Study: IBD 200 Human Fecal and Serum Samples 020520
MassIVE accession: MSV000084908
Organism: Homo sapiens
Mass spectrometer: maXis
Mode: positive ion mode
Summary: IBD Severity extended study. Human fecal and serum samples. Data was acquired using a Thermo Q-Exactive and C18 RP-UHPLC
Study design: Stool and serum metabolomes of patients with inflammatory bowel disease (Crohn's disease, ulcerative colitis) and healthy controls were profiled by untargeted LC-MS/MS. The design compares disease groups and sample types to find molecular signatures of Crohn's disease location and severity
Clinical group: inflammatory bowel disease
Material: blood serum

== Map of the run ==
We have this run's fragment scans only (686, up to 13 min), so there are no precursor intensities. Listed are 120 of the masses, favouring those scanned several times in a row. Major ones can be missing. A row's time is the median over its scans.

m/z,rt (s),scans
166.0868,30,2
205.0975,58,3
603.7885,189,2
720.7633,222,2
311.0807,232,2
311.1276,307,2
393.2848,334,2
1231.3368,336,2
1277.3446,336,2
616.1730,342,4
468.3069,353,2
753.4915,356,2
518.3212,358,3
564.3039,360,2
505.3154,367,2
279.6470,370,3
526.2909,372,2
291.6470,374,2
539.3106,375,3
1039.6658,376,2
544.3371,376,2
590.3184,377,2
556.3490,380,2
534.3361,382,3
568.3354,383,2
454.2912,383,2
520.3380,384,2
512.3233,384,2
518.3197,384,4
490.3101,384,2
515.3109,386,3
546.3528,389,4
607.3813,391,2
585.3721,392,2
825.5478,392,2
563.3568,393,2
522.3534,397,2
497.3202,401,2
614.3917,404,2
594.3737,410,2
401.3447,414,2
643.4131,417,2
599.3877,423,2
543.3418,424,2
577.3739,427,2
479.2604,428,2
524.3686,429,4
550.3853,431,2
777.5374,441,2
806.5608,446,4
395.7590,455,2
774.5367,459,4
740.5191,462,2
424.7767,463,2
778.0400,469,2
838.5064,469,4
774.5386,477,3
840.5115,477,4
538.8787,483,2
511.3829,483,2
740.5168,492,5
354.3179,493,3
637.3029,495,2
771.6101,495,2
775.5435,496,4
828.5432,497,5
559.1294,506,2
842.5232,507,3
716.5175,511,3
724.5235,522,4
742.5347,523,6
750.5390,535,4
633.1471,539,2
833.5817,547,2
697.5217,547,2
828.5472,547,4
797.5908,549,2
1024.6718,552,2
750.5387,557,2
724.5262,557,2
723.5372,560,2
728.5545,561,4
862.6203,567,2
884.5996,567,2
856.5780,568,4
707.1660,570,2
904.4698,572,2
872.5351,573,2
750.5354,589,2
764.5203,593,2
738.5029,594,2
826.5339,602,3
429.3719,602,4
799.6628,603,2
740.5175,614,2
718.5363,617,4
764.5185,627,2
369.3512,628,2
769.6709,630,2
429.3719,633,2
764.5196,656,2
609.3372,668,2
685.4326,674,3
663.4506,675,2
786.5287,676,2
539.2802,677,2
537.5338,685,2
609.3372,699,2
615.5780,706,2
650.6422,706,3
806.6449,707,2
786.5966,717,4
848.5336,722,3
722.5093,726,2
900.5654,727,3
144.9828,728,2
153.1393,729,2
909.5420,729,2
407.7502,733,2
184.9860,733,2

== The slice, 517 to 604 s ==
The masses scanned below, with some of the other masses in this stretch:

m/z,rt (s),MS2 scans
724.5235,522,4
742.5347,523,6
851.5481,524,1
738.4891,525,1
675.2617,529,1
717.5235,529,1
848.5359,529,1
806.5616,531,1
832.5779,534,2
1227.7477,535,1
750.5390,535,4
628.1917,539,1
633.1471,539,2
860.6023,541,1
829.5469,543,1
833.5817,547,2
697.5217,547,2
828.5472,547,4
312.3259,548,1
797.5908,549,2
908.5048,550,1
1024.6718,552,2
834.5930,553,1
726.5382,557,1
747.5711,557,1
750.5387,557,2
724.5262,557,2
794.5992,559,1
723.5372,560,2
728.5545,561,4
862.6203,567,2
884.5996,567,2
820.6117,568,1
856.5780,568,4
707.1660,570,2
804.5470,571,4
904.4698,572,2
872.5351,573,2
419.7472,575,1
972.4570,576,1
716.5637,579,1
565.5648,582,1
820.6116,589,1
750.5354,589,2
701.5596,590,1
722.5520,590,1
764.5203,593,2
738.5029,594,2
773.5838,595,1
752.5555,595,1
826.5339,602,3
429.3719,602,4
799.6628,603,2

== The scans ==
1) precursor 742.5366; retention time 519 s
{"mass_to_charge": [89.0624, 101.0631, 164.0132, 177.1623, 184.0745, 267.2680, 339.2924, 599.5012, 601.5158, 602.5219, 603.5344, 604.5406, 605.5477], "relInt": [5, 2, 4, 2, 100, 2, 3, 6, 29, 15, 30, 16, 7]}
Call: Composition C41H77NO8P+; not identified further. Estimated probability 0.99. Likely class: Glycerophospholipids.
Fragment ions:
  602.5219 C38H68NO4+

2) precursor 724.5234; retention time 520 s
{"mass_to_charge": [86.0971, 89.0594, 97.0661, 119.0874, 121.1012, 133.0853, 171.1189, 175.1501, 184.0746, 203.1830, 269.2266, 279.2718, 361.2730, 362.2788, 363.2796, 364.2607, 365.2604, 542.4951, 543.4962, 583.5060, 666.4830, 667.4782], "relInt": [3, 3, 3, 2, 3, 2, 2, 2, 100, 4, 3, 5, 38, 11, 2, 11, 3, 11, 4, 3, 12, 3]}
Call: Composition C41H75NO7P+; not identified further. Estimated probability 0.99. Likely class: Glycerophospholipids.
Fragment ions:
  279.2718 C19H35O+

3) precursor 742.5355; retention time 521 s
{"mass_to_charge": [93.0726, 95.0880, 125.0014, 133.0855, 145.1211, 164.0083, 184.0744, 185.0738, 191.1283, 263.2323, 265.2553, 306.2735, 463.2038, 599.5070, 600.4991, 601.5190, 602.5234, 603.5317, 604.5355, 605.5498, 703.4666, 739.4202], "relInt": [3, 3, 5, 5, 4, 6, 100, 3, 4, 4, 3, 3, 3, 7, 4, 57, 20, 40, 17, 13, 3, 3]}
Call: Composition C41H77NO8P+; not identified further. Estimated probability 0.99. Likely class: Glycerophospholipids.
Fragment ions:
  125.0014 C2H6O4P+
  599.5070 C39H67O4+

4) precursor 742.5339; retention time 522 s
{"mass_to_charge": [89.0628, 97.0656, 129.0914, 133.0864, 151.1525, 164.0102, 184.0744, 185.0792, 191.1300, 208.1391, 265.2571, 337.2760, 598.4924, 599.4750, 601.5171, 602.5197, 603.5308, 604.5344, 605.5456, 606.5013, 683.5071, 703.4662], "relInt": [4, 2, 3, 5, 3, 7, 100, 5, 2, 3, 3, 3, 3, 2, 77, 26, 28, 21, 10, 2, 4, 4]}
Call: Composition C41H77NO8P+; not identified further. Estimated probability 0.99. Likely class: Glycerophospholipids.
Fragment ions:
  604.5344 C38H70NO4+
  683.5071 C39H72O7P+ loss of C2H5NO

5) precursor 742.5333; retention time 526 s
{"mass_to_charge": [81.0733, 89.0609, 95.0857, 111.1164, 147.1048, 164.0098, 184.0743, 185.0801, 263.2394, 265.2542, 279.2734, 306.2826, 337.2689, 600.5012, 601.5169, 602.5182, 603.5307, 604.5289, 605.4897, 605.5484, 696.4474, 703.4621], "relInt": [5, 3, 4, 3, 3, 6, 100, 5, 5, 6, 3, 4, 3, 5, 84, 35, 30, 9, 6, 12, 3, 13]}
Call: Composition C41H77NO8P+; not identified further. Estimated probability 0.99. Likely class: Glycerophospholipids.
Fragment ions:
  95.0857 C7H11+
  263.2394 C18H31O+
  265.2542 C18H33O+

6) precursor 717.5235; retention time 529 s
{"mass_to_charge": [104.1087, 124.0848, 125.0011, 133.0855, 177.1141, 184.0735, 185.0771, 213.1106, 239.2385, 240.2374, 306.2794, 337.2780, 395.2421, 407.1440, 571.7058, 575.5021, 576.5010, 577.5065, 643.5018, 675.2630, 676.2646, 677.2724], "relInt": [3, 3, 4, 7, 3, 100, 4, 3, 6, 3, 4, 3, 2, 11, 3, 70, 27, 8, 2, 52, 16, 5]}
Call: Ion formula probably C39H75NO8P+. The selected precursor is its M+1 isotope peak. Estimated probability 0.65.

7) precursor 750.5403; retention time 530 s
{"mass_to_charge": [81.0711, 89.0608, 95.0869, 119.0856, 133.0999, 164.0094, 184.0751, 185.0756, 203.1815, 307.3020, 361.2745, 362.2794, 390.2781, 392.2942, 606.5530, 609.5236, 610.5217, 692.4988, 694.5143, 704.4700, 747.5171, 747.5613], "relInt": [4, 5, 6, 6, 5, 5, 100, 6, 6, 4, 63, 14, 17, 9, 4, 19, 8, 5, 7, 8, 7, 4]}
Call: Composition C43H77NO7P+; not identified further. Estimated probability 0.99. Likely class: Glycerophospholipids.
Fragment ions:
  81.0711 C6H9+
  95.0869 C7H11+
  119.0856 C9H11+
  203.1815 C15H23+
  307.3020 C21H39O+
  390.2781 C20H41NO4P+
  392.2942 C20H43NO4P+
  606.5530 C38H72NO4+

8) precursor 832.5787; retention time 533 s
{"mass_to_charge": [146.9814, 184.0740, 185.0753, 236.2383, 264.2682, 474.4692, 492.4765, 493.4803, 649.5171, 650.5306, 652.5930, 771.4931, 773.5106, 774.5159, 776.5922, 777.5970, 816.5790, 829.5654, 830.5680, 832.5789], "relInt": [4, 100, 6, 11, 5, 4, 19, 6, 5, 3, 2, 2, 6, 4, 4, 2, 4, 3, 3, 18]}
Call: C48H83NO8P+; most likely C48H82NO8P as [M+H]+. No structure assigned. Estimated probability 0.95. Likely class: Glycerophospholipids.
Fragment ions:
  236.2383 C16H30N+
  774.5159 C44H73NO8P+ loss of C4H10

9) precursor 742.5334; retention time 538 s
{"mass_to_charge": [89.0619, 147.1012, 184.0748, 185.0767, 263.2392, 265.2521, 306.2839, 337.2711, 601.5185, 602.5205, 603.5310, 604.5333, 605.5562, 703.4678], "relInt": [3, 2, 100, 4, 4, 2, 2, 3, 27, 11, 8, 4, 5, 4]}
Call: Composition C41H77NO8P+; not identified further. Estimated probability 0.99. Likely class: Glycerophospholipids.
Fragment ions:
  604.5333 C38H70NO4+
  605.5562 C39H73O4+

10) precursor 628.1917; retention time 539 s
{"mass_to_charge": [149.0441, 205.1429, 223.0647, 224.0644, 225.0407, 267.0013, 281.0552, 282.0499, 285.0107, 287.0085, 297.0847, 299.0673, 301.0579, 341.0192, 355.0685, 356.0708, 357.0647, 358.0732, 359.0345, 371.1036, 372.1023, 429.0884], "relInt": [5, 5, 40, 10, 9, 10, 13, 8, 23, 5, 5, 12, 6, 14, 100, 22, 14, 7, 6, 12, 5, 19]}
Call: Likely siloxane background ion. Estimated probability 0.95.

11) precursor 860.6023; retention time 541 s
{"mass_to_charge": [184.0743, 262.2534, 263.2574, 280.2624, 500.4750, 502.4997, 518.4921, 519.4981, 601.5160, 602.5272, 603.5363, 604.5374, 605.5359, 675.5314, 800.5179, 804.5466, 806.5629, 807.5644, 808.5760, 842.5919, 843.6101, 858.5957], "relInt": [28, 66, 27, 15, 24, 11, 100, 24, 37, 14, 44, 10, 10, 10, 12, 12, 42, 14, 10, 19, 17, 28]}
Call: Composition C46H86NO13+; not identified further. A better scan would help confirm this.

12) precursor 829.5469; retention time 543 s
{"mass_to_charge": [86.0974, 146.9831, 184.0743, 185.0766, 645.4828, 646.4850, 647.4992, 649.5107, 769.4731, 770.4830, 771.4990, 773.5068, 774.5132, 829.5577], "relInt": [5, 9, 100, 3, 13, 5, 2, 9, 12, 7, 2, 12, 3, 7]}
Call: Ion formula probably C46H80NNaO8P+. The selected precursor is its M+1 isotope peak. Estimated probability 0.70.

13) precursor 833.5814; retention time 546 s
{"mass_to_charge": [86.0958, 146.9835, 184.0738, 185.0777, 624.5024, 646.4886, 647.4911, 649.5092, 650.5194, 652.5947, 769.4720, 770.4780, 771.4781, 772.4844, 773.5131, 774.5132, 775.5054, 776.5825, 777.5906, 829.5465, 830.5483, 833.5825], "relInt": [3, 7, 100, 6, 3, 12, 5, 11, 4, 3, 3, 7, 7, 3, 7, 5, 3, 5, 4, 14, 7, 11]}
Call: A weak lead: PC 40:7, C48H82NO8P, [M+H]+. The selected precursor is its M+1 isotope peak. Estimated probability 0.55.

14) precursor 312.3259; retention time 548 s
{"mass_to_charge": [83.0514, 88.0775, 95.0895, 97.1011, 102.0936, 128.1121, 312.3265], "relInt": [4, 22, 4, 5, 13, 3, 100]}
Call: C20H42NO+; most likely C20H41NO as [M+H]+. No structure assigned. Estimated probability 0.92. Likely class: Fatty Acyls. A better scan would help confirm this.
Fragment ions:
  88.0775 C4H10NO+
  97.1011 C7H13+
  312.3265 C20H42NO+ (precursor)

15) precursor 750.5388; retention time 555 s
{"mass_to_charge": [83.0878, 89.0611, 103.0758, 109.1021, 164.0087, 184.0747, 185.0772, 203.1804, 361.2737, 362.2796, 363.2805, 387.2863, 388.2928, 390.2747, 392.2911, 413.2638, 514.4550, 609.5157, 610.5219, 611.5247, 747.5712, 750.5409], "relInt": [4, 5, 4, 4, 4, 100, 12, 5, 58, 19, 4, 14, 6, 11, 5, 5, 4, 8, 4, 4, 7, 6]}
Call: Composition C43H77NO7P+; not identified further. Estimated probability 0.99. Likely class: Glycerophospholipids.
Fragment ions:
  203.1804 C15H23+
  750.5409 C43H77NO7P+ (precursor)

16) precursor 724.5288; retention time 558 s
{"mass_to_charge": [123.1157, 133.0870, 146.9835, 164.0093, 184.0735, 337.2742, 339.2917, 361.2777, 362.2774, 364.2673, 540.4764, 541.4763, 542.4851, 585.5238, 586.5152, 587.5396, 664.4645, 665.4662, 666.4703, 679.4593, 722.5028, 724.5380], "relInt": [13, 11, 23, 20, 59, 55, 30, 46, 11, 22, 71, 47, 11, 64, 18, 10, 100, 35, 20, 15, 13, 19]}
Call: Ion formula probably C41H75NO7P+. A better scan would help confirm this. Estimated probability 0.75.
Fragment ions:
  339.2917 C21H39O3+
  361.2777 C23H37O3+
  364.2673 C25H34NO+
  541.4763 C33H66O3P+
  724.5380 C41H75NO7P+ (precursor)

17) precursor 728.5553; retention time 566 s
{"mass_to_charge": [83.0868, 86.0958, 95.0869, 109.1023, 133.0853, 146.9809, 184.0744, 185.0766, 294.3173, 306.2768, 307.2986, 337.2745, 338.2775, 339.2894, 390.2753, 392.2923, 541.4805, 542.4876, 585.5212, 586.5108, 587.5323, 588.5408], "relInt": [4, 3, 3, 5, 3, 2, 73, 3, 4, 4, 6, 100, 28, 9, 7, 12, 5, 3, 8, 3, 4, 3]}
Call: Composition C41H79NO7P+; not identified further. Estimated probability 1.00. Likely class: Glycerophospholipids.
Fragment ions:
  109.1023 C8H13+
  337.2745 C21H37O3+
  541.4805 C33H66O3P+

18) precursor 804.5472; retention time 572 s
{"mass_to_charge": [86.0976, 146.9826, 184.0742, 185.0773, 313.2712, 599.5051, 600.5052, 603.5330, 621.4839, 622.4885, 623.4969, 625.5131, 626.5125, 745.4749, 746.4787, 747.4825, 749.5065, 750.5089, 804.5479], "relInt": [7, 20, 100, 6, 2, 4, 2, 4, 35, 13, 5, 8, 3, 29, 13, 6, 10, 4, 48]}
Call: Composition C44H80NNaO8P+; not identified further. Estimated probability 0.98. Likely class: Glycerophospholipids.
Fragment ions:
  86.0976 C5H12N+
  146.9826 C2H5NaO4P+

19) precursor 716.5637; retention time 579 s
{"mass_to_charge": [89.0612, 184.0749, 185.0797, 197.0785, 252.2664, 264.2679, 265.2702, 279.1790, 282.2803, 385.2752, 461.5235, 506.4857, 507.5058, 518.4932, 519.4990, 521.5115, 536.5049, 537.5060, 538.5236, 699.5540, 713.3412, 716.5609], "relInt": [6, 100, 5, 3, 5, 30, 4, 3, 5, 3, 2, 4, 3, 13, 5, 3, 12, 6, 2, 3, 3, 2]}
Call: Neutral losses: C6H12O6 to 536.5049. Fragments with one fitting formula: 89.0612 C4H9O2+.

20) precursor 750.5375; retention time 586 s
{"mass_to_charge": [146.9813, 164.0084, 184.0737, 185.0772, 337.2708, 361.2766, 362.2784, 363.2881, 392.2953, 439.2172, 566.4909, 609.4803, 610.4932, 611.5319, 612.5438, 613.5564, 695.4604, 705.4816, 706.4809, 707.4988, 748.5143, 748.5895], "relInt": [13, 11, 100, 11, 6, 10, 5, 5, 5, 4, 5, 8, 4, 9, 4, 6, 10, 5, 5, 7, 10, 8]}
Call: Ion formula probably C43H77NO7P+. Estimated probability 0.66. Likely class: Glycerophospholipids.
Fragment ions:
  361.2766 C23H37O3+
  392.2953 C20H43NO4P+

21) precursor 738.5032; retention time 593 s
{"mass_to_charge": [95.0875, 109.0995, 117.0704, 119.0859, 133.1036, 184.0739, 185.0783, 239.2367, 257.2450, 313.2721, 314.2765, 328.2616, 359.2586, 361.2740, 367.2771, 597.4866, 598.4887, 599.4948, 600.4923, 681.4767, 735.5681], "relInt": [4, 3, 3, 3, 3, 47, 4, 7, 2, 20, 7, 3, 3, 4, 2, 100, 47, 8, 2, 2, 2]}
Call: Composition C41H73NO8P+; not identified further. Estimated probability 1.00. Likely class: Glycerophospholipids.

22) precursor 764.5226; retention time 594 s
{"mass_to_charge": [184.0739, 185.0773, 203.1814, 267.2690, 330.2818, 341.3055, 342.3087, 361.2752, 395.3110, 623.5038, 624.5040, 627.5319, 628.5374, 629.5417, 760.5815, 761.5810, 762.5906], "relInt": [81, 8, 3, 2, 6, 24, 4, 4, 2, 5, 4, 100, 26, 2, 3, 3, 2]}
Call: Composition C43H75NO8P+; not identified further. Estimated probability 0.98. Likely class: Glycerophospholipids.
Fragment ions:
  330.2818 C22H36NO+
  361.2752 C23H37O3+

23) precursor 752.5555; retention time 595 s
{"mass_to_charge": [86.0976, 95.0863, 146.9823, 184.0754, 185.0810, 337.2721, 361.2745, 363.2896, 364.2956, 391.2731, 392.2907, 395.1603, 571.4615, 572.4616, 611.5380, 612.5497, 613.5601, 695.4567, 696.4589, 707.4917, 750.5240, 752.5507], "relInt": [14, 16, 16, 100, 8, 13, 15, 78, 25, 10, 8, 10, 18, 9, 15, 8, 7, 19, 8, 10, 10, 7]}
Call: Fragments with one fitting formula: 95.0863 C7H11+, 86.0976 C5H12N+.

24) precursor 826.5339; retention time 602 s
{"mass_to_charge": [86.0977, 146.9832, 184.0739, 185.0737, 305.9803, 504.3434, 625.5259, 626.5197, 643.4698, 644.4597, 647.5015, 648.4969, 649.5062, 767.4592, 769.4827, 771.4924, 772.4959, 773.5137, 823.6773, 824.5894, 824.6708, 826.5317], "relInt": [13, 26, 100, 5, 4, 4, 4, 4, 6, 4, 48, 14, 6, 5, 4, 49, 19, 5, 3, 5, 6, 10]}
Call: Composition C46H78NNaO8P+; not identified further. Estimated probability 0.92. Likely class: Glycerophospholipids. Another ion of the same compound would help confirm this.
Fragment ions:
  86.0977 C5H12N+
  146.9832 C2H5NaO4P+
  771.4924 C42H71NNaO8P+•

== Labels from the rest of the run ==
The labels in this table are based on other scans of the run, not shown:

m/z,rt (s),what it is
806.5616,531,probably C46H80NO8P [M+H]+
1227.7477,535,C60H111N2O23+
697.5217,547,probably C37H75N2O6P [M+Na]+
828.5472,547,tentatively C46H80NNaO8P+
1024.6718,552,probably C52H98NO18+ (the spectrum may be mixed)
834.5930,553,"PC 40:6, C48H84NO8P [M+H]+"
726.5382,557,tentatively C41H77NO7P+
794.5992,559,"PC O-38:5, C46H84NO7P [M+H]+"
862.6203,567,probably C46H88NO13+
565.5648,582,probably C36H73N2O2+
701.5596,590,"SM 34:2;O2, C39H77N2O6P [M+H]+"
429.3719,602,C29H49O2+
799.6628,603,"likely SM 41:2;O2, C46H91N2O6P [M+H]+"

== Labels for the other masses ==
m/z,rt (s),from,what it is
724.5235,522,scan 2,C41H75NO7P+
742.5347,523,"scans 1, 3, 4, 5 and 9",C41H77NO8P+
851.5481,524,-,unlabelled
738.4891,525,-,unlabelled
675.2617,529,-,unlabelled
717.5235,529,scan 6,perhaps an isotope peak of C39H75NO8P+
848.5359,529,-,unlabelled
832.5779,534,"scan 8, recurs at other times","probably C48H82NO8P [M+H]+ (perhaps background, or a peak's tail)"
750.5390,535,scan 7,C43H77NO7P+
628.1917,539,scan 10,probably a siloxane background ion
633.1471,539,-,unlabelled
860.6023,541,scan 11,probably C46H86NO13+
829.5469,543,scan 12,perhaps an isotope peak of C46H80NNaO8P+
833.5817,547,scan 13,perhaps an isotope peak of C48H83NO8P+
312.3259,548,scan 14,probably C20H41NO [M+H]+
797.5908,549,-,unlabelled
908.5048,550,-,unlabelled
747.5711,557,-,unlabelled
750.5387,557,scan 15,C43H77NO7P+
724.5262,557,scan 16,tentatively C41H75NO7P+
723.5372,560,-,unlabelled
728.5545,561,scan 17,C41H79NO7P+
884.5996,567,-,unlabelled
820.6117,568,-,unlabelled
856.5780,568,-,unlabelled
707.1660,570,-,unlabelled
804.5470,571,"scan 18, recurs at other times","C44H80NNaO8P+ (perhaps background, or a peak's tail)"
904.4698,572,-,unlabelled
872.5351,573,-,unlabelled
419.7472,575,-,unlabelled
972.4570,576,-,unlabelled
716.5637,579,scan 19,unlabelled
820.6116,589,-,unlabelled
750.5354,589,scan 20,tentatively C43H77NO7P+
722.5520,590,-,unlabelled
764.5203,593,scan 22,C43H75NO8P+
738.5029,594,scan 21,C41H73NO8P+
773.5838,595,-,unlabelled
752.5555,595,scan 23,unlabelled
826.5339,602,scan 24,probably C46H78NNaO8P+